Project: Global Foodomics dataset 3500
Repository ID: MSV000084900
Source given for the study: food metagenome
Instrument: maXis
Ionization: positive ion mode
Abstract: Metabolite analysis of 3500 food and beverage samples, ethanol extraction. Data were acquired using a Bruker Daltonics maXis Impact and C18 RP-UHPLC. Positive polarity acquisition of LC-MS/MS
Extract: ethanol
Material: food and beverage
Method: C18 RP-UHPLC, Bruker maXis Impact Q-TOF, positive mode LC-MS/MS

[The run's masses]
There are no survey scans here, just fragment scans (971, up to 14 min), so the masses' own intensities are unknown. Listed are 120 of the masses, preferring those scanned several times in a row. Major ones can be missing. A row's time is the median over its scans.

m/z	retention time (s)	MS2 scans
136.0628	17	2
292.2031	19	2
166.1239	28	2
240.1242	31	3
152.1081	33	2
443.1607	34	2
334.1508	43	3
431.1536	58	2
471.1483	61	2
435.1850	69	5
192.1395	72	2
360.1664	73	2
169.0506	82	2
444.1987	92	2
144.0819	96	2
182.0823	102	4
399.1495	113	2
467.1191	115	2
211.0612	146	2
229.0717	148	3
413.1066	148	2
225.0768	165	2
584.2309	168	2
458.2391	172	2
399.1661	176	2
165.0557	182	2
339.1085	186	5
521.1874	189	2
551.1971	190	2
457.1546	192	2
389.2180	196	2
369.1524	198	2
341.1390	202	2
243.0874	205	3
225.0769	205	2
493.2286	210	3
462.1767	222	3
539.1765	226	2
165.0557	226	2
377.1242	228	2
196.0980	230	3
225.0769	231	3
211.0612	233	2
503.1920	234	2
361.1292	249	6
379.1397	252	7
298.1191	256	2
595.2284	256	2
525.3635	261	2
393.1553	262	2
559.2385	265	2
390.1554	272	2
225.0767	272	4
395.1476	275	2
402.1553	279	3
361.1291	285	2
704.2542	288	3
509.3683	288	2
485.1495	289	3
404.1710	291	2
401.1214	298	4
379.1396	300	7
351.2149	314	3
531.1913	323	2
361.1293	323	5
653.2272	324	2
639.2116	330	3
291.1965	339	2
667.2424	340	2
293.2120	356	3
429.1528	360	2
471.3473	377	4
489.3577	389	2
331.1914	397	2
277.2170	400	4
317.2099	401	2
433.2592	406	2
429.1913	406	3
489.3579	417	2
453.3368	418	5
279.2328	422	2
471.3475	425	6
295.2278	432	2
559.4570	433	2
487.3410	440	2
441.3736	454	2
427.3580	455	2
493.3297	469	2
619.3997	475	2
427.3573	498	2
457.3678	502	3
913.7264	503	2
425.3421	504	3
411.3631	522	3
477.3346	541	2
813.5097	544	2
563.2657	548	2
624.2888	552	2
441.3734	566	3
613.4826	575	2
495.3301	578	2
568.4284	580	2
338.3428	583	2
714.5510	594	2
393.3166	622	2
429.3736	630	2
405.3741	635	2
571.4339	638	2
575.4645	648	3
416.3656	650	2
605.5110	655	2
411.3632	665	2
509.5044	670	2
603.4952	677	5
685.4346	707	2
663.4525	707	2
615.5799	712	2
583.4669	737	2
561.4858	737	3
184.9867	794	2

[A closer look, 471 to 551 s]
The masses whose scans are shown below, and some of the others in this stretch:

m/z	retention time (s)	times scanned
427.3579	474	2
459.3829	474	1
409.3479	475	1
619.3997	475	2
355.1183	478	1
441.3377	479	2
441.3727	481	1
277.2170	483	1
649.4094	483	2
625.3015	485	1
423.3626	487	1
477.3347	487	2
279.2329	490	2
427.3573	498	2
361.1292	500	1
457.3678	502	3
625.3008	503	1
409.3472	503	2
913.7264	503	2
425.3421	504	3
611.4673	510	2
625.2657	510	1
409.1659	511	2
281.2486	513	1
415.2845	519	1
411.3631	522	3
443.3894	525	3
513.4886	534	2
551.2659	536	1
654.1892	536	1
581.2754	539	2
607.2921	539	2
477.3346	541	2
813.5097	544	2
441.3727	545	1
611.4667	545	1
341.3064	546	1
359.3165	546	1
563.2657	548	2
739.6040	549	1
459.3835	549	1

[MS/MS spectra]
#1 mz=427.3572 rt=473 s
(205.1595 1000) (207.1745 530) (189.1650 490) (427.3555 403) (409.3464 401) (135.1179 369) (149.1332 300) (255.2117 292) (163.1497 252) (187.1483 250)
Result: Composition C29H47O2+; not identified further. (p = 1.00). Class: Prenol lipids.
Peak formulas, by exact mass:
135.1179 C10H15+
149.1332 C11H17+
163.1497 C12H19+
187.1483 C14H19+
189.1650 C14H21+
205.1595 C14H21O+
255.2117 C19H27+ (loss of C10H20O2)
427.3555 C29H47O2+ (precursor)

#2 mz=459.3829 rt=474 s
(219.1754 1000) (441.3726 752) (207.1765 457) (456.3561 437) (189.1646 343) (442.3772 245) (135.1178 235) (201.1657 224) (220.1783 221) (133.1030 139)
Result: C30H51O3+; most likely C30H50O3 as [M+H]+. No structure assigned. (p = 0.98).
Peak formulas, by exact mass:
133.1030 C10H13+
135.1178 C10H15+
189.1646 C14H21+
201.1657 C15H21+
207.1765 C14H23O+
219.1754 C15H23O+

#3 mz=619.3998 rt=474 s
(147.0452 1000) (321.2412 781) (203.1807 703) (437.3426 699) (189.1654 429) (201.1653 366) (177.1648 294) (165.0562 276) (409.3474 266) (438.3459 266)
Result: Tentatively 3-O-cis-Coumaroylmaslinic acid, CC1(C)CCC2(C(=O)O)CCC3(C)C(=CCC4C5(C)CC(O)C(OC(=O)C=Cc6ccc(O)cc6)C(C)(C)C5CCC43C)C2C1 or a related isomer (C39H54O6, [M+H]+). (p = 0.52). Class: Prenol lipids.
Structure candidates for C39H54O6 [M+H]+, most likely first:
3-O-cis-Coumaroylmaslinic acid, CC1(C)CCC2(C(=O)O)CCC3(C)C(=CCC4C5(C)CC(O)C(OC(=O)C=Cc6ccc(O)cc6)C(C)(C)C5CCC43C)C2C1, p=17%
CC1CCC2(C(=O)O)CCC3(C)C(=CCC4C5(C)CC(O)C(OC(=O)C=Cc6ccc(O)cc6)C(C)(C)C5CCC43C)C2C1C, p=9%
other, p=74%
Peak formulas, by exact mass:
147.0452 C9H7O2+
165.0562 C9H9O3+
177.1648 C13H21+
189.1654 C14H21+
201.1653 C15H21+
203.1807 C15H23+
409.3474 C29H45O+
437.3426 C30H45O2+ (loss of C9H10O4)

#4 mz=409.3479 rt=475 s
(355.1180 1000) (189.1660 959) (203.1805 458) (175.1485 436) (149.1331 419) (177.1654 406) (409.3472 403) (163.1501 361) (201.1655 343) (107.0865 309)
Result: Composition C29H45O+; not identified further. (p = 0.99).
Structure candidates for C29H44O [M+H]+, most likely first:
24-Norursa-3,12-dien-11-one, CC1=CCCC2(C)C1CCC1(C)C2C(=O)C=C2C3C(C)C(C)CCC3(C)CCC21C, p=16%
CC1(C)CCC2=C(C1)C1=CCC3C4(C)CCC(=O)C(C)(C)C4CCC3(C)C1(C)CC2 (in silico), p=3%
other, p=81%
Peak formulas, by exact mass:
107.0865 C8H11+
149.1331 C11H17+
163.1501 C12H19+
175.1485 C13H19+
177.1654 C13H21+
189.1660 C14H21+
201.1655 C15H21+
203.1805 C15H23+
409.3472 C29H45O+ (precursor)

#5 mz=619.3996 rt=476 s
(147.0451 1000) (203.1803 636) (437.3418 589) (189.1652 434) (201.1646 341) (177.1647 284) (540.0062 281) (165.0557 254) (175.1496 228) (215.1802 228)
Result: Tentatively 3-O-cis-Coumaroylmaslinic acid, CC1(C)CCC2(C(=O)O)CCC3(C)C(=CCC4C5(C)CC(O)C(OC(=O)C=Cc6ccc(O)cc6)C(C)(C)C5CCC43C)C2C1 or a related isomer (C39H54O6, [M+H]+). (p = 0.52). Class: Prenol lipids.
Structure candidates for C39H54O6 [M+H]+, most likely first:
3-O-cis-Coumaroylmaslinic acid, CC1(C)CCC2(C(=O)O)CCC3(C)C(=CCC4C5(C)CC(O)C(OC(=O)C=Cc6ccc(O)cc6)C(C)(C)C5CCC43C)C2C1, p=17%
CC1CCC2(C(=O)O)CCC3(C)C(=CCC4C5(C)CC(O)C(OC(=O)C=Cc6ccc(O)cc6)C(C)(C)C5CCC43C)C2C1C, p=9%
other, p=74%
Peak formulas, by exact mass:
147.0451 C9H7O2+
165.0557 C9H9O3+
175.1496 C13H19+
177.1647 C13H21+
189.1652 C14H21+
201.1646 C15H21+
203.1803 C15H23+
215.1802 C16H23+

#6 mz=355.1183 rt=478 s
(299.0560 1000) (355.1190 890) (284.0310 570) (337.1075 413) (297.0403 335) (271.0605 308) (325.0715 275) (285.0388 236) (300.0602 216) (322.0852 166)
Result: C20H19O6+; most likely C20H18O6 as [M+H]+. No structure assigned. (p = 0.86).
Peak formulas, by exact mass:
271.0605 C15H11O5+ (loss of C5H8O)
297.0403 C16H9O6+ (loss of C4H10)
299.0560 C16H11O6+ (loss of C4H8)
322.0852 C19H14O5+•
325.0715 C18H13O6+ (loss of C2H6)
337.1075 C20H17O5+ (loss of H2O)
355.1190 C20H19O6+ (precursor)

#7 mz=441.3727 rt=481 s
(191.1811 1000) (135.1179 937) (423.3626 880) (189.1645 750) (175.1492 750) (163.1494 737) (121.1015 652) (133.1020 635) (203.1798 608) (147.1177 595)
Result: Composition C30H49O2+; not identified further. (p = 1.00).
Peak formulas, by exact mass:
121.1015 C9H13+
133.1020 C10H13+
135.1179 C10H15+
147.1177 C11H15+
163.1494 C12H19+
175.1492 C13H19+
189.1645 C14H21+
191.1811 C14H23+
203.1798 C15H23+

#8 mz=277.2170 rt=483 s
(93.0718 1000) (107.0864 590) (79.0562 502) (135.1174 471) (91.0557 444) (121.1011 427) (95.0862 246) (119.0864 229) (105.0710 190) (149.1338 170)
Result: Composition C18H29O2+; not identified further. This scan alone may not settle the call. (p = 0.98).
Peak formulas, by exact mass:
91.0557 C7H7+ (loss of C11H22O2)
95.0862 C7H11+ (loss of C11H18O2)
105.0710 C8H9+ (loss of C10H20O2)
107.0864 C8H11+ (loss of C10H18O2)
119.0864 C9H11+ (loss of C9H18O2)
121.1011 C9H13+ (loss of C9H16O2)
135.1174 C10H15+ (loss of C8H14O2)
149.1338 C11H17+ (loss of C7H12O2)

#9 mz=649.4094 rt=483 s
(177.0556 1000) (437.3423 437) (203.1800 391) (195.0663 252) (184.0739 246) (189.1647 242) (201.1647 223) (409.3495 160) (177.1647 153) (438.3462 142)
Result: Tentatively Eucalyptolic acid, COc1cc(C=CC(=O)OC2C(O)CC3(C)C(CCC4(C)C3CC=C3C5CC(C)(C)CCC5(C(=O)O)CCC34C)C2(C)C)ccc1O or a related isomer (C40H56O7, [M+H]+). (p = 0.52). Class: Prenol lipids.
Peak formulas, by exact mass:
177.0556 C10H9O3+
177.1647 C13H21+
189.1647 C14H21+
195.0663 C10H11O4+
201.1647 C15H21+
203.1800 C15H23+
409.3495 C29H45O+
437.3423 C30H45O2+

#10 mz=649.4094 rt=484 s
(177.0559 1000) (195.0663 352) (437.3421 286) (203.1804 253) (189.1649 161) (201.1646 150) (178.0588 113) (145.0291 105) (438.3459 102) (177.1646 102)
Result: Tentatively Eucalyptolic acid, COc1cc(C=CC(=O)OC2C(O)CC3(C)C(CCC4(C)C3CC=C3C5CC(C)(C)CCC5(C(=O)O)CCC34C)C2(C)C)ccc1O or a related isomer (C40H56O7, [M+H]+). (p = 0.52). Class: Prenol lipids.
Peak formulas, by exact mass:
145.0291 C9H5O2+
177.0559 C10H9O3+
177.1646 C13H21+
189.1649 C14H21+
195.0663 C10H11O4+
201.1646 C15H21+
203.1804 C15H23+
437.3421 C30H45O2+

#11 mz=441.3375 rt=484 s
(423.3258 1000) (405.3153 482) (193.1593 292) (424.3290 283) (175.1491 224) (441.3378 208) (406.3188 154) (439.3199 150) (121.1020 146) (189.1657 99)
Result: Composition C29H45O3+; not identified further.

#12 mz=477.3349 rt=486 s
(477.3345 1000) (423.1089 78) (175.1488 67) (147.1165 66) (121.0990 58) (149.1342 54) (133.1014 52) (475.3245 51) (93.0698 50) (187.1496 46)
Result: Composition C30H46NaO3+; not identified further. Another ion of the same compound would help confirm this. (p = 0.98).
Peak formulas, by exact mass:
93.0698 C7H9+
133.1014 C10H13+
149.1342 C11H17+
175.1488 C13H19+
187.1496 C14H19+
477.3345 C30H46NaO3+ (precursor)

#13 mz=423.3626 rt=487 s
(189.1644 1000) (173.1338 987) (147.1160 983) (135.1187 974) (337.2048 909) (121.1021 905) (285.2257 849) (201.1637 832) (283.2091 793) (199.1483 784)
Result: Composition C30H47O+; not identified further.

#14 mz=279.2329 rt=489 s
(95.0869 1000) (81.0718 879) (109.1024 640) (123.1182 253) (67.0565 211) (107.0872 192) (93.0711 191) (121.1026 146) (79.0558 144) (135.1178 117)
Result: Likely the lipid FA 18:3 (C18H30O2, [M+H]+). (p = 0.83).
Peak formulas, by exact mass:
93.0711 C7H9+ (loss of C11H22O2)
95.0869 C7H11+ (loss of C11H20O2)
109.1024 C8H13+ (loss of C10H18O2)
121.1026 C9H13+ (loss of C9H18O2)
123.1182 C9H15+ (loss of C9H16O2)
135.1178 C10H15+ (loss of C8H16O2)

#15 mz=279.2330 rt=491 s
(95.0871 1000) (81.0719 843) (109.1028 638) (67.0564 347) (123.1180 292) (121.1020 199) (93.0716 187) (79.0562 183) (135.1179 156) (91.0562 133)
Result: Composition C18H31O2+; not identified further. (p = 0.98). Class: Fatty Acyls. This scan alone may not settle the call.
Peak formulas, by exact mass:
95.0871 C7H11+ (loss of C11H20O2)
109.1028 C8H13+ (loss of C10H18O2)
121.1020 C9H13+ (loss of C9H18O2)
123.1180 C9H15+ (loss of C9H16O2)
135.1179 C10H15+ (loss of C8H16O2)

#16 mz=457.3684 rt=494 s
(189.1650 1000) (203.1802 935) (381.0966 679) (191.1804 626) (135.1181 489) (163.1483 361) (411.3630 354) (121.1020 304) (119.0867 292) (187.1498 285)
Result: Tentatively Oleanolic acid, CC1(C)CCC2(C(=O)O)CCC3(C)C(=CCC4C5(C)CCC(O)C(C)(C)C5CCC43C)C2C1 or a related isomer (C30H48O3, [M+H]+). (p = 0.66).
Structure candidates for C30H48O3 [M+H]+, most likely first:
Oleanolic acid, CC1(C)CCC2(C(=O)O)CCC3(C)C(=CCC4C5(C)CCC(O)C(C)(C)C5CCC43C)C2C1, p=10%
Ursolic acid, CC1CCC2(C(=O)O)CCC3(C)C(=CCC4C5(C)CCC(O)C(C)(C)C5CCC43C)C2C1C, p=10%
Katonic acid, CC1(C(=O)O)CCC2(C)CCC3(C)C(=CCC4C5(C)CCC(O)C(C)(C)C5CCC43C)C2C1, p=7%
Ursolic acid (Malol), CC1CC(C(=O)O)C2CCC3(C)C(=CCC4C5(C)CCC(O)C(C)(C)C5CCC43C)C2C1C, p=5%
Oleanolic Acid (Caryophyllin), CC1(C)CC(C(=O)O)C2CCC3(C)C(=CCC4C5(C)CCC(O)C(C)(C)C5CCC43C)C2C1, p=5%
other, p=63%
Peak formulas, by exact mass:
119.0867 C9H11+
121.1020 C9H13+
135.1181 C10H15+
163.1483 C12H19+
187.1498 C14H19+
189.1650 C14H21+
191.1804 C14H23+
203.1802 C15H23+
411.3630 C29H47O+ (loss of CH2O2)

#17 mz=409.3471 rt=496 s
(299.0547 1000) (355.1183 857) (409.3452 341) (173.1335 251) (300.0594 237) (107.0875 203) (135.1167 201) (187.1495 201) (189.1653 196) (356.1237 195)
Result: Ion formula probably C29H45O+. Another ion of the same compound would help confirm this. Some main peaks are unassigned, so the spectrum may be mixed.

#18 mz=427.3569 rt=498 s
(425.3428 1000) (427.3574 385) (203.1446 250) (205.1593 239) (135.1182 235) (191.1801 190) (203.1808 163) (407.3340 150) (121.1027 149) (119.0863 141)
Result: Ion formula probably C29H47O2+. (p = 0.70).
Peak formulas, by exact mass:
119.0863 C9H11+
121.1027 C9H13+
135.1182 C10H15+
191.1801 C14H23+
203.1446 C14H19O+
203.1808 C15H23+
205.1593 C14H21O+
427.3574 C29H47O2+ (precursor)

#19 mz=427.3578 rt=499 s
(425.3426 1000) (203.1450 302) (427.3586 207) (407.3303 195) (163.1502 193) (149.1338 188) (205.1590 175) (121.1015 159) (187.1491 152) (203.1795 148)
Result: Ion formula probably C29H47O2+.

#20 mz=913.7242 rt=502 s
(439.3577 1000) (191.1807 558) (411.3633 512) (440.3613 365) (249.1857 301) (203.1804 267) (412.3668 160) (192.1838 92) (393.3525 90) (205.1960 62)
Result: Comes out with scan 16, and together they fit one molecule, C30H48O3, as [M+H]+ there and [2M+H]+ here. The ion is then C60H97O6+.
Peak formulas, by exact mass:
191.1807 C14H23+
203.1804 C15H23+
205.1960 C15H25+
249.1857 C16H25O2+
393.3525 C29H45+
411.3633 C29H47O+
439.3577 C30H47O2+

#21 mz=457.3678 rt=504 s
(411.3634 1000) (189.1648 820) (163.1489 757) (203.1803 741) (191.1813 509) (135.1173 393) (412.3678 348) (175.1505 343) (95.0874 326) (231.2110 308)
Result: C30H49O3+; most likely C30H48O3 as [M+H]+. No structure assigned. (p = 0.94). Class: Prenol lipids.
Peak formulas, by exact mass:
135.1173 C10H15+
163.1489 C12H19+
189.1648 C14H21+
191.1813 C14H23+
203.1803 C15H23+
411.3634 C29H47O+ (loss of CH2O2)

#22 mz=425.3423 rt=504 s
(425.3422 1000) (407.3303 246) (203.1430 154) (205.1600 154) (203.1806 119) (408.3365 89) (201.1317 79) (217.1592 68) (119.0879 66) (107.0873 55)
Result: Unassigned.

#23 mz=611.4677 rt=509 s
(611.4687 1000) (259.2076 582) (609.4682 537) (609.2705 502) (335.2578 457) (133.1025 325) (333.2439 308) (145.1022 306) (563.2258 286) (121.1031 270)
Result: Composition C39H63O5+; not identified further. This scan alone may not settle the call.

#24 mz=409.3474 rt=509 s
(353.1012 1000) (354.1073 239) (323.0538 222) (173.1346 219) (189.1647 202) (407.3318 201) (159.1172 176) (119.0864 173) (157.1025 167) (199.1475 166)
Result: Small ions: 159.1172 C12H15+, 157.1025 C12H13+, 119.0864 C9H11+.

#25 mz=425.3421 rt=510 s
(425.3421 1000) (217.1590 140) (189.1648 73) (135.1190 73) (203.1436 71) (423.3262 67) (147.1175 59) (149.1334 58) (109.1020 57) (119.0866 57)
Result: C29H45O2+; most likely C29H44O2 as [M+H]+. No structure assigned. (p = 0.80).
Peak formulas, by exact mass:
109.1020 C8H13+
119.0866 C9H11+
147.1175 C11H15+
149.1334 C11H17+
189.1648 C14H21+
203.1436 C14H19O+
217.1590 C15H21O+
425.3421 C29H45O2+ (precursor)

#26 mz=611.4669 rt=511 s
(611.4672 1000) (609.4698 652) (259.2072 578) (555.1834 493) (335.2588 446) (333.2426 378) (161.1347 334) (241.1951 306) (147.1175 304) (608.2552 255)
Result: Composition C39H63O5+; not identified further. This scan alone may not settle the call.

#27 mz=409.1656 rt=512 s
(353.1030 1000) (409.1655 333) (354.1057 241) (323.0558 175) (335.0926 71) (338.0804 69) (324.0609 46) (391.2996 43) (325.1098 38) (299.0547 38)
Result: C24H25O6+; most likely C24H24O6 as [M+H]+. No structure assigned. (p = 0.98).
Structure candidates for C24H24O6 [M+H]+, most likely first:
9-Hydroxycalabaxanthone, COc1c(O)cc2oc3cc4c(c(O)c3c(=O)c2c1CC=C(C)C)C=CC(C)(C)O4, p=40%
COc1cc(O)c2c(=O)c3c4c(c(O)cc3oc2c1CC=C(C)C)OC(C)(C)C=C4, p=7%
Garcimangosone B, COc1cc2oc3cc4c(c(O)c3c(=O)c2c2c1OC(C)(C)CC2)C=CC(C)(C)O4, p=4%
other, p=49%
Peak formulas, by exact mass:
323.0558 C18H11O6+ (loss of C6H14)
335.0926 C20H15O5+ (loss of C4H10O)
353.1030 C20H17O6+ (loss of C4H8)
409.1655 C24H25O6+ (precursor)

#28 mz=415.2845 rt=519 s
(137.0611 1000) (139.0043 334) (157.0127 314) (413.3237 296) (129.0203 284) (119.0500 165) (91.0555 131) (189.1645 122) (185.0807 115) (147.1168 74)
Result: Small ions: 137.0611 C8H9O2+, 91.0555 C7H7+.

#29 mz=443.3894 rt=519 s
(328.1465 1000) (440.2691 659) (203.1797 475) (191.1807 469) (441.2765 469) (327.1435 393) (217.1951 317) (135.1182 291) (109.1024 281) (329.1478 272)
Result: Composition C30H51O2+; not identified further.

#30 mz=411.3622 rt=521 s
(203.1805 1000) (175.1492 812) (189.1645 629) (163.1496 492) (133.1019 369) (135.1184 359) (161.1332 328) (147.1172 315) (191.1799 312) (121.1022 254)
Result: C29H47O+; most likely C29H46O as [M+H]+. No structure assigned. (p = 0.83).
Structure candidates for C29H46O [M+H]+, most likely first:
CC1(C)CCC2CCC3(C)C(=CCC4C5(C)CCC(=O)C(C)(C)C5CCC43C)C2C1, p=25%
CC1CCC2(C)CCC3(C)C(=CCC4C5(C)CCC(=O)C(C)C5CCC43C)C2C1C, p=3%
other, p=72%
Peak formulas, by exact mass:
121.1022 C9H13+
133.1019 C10H13+
135.1184 C10H15+
147.1172 C11H15+
161.1332 C12H17+
163.1496 C12H19+
175.1492 C13H19+
189.1645 C14H21+
191.1799 C14H23+
203.1805 C15H23+

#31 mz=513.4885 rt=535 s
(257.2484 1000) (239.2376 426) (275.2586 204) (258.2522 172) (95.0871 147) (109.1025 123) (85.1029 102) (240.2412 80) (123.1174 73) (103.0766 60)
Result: Composition C32H65O4+; not identified further. (p = 1.00). Class: Fatty Acyls.
Peak formulas, by exact mass:
95.0871 C7H11+
103.0766 C5H11O2+
109.1025 C8H13+
123.1174 C9H15+
239.2376 C16H31O+
257.2484 C16H33O2+
275.2586 C16H35O3+

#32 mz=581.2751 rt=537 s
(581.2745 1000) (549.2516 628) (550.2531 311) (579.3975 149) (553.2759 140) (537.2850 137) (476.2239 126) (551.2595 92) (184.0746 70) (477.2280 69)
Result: Losses from the precursor: CH4O to 549.2516.

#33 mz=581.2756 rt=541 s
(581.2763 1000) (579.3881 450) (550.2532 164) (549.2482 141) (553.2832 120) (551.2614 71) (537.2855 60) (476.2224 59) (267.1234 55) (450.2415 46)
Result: Ion formula probably C34H37N4O5+. This scan alone may not settle the call.

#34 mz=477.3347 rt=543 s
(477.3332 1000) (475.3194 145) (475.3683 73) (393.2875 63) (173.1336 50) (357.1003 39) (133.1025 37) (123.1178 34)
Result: Small ions: 173.1336 C13H17+, 133.1025 C10H13+, 123.1178 C9H15+.

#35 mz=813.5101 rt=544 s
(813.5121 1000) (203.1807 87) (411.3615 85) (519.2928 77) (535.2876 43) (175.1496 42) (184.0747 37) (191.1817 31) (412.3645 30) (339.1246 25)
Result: No confident match or formula.

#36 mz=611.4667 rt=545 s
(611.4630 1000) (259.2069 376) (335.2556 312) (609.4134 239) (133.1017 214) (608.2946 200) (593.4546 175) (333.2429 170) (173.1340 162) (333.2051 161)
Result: Small ions: 173.1340 C13H17+, 133.1017 C10H13+.

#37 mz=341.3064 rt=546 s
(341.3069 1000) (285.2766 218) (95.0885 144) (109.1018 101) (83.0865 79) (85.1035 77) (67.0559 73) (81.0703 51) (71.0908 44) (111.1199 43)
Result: Ion formula probably C21H41O3+. This scan alone may not settle the call.

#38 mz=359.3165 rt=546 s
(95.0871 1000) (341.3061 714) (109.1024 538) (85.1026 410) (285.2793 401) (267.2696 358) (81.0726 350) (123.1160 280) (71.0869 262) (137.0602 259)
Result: Likely the lipid MG 18:0 (C21H42O4, [M+H]+). (p = 0.77).
Peak formulas, by exact mass:
71.0869 C5H11+
85.1026 C6H13+
95.0871 C7H11+
109.1024 C8H13+
267.2696 C18H35O+ (loss of C3H8O3)
285.2793 C18H37O2+ (loss of C3H6O2)
341.3061 C21H41O3+ (loss of H2O)

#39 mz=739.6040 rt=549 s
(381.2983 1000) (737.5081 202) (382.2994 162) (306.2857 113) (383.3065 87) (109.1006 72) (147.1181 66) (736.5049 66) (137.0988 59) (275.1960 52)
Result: Ion formula probably C42H84NaO8+. This scan alone may not settle the call. (p = 0.84).
Peak formulas, by exact mass:
147.1181 C11H15+
381.2983 C21H42NaO4+

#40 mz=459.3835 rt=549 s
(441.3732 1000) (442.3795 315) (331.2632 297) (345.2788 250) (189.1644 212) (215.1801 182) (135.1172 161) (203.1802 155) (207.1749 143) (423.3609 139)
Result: C30H51O3+; most likely C30H50O3 as [M+H]+. No structure assigned. (p = 0.93).
Peak formulas, by exact mass:
135.1172 C10H15+
189.1644 C14H21+
203.1802 C15H23+
207.1749 C14H23O+
215.1801 C16H23+
441.3732 C30H49O2+ (loss of H2O)

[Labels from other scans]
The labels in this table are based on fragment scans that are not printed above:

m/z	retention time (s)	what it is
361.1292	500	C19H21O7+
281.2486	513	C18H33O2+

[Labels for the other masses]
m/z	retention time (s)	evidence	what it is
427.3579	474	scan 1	C29H47O2+
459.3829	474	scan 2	probably C30H50O3 [M+H]+
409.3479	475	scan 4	C29H45O+
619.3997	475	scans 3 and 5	tentatively 3-O-cis-Coumaroylmaslinic acid or an isomer, C39H54O6 [M+H]+
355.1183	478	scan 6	probably C20H18O6 [M+H]+
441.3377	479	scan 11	probably C29H45O3+
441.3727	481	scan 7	C30H49O2+
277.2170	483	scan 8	probably C18H29O2+
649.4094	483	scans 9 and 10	tentatively Eucalyptolic acid or an isomer, C40H56O7 [M+H]+
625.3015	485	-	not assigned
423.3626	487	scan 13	probably C30H47O+
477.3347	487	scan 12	probably C30H46NaO3+
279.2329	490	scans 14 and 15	likely FA 18:3, C18H30O2 [M+H]+
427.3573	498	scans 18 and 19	tentatively C29H47O2+
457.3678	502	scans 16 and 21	tentatively Oleanolic acid or an isomer, C30H48O3 [M+H]+
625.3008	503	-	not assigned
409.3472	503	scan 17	tentatively C29H45O+ (the spectrum may be mixed)
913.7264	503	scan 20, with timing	probably [2M+H]+ of the molecule that gives 457.3678 (tentatively Oleanolic acid or an isomer)
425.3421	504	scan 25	probably C29H44O2 [M+H]+
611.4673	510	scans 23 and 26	probably C39H63O5+
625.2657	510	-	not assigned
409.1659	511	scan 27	probably C24H24O6 [M+H]+
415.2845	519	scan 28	not assigned
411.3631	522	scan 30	probably C29H46O [M+H]+
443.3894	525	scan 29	probably C30H51O2+
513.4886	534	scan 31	C32H65O4+
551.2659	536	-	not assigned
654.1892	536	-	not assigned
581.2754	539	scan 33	tentatively C34H37N4O5+
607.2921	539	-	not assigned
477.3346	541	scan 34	not assigned
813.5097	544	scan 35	not assigned
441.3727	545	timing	probably [M+H-H2O]+ of the molecule that gives 459.3835 (C30H50O3)
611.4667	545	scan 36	not assigned
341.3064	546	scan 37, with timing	probably [M+H-H2O]+ of the molecule that gives 359.3165 (likely MG 18:0)
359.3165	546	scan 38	likely MG 18:0, C21H42O4 [M+H]+
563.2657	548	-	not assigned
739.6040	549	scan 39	tentatively C42H84NaO8+
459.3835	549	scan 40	probably C30H50O3 [M+H]+

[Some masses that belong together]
- At 502 s, 2 masses probably come from one molecule, tentatively Oleanolic acid or an isomer (C30H48O3): 457.3678 [M+H]+ and 913.7264 [2M+H]+.
- At 546 s, 2 masses probably come from one molecule, likely MG 18:0 (C21H42O4): 359.3165 [M+H]+ and 341.3064 [M+H-H2O]+.
- At 549 s, 2 masses probably come from one molecule, C30H50O3: 459.3835 [M+H]+ and 441.3727 [M+H-H2O]+.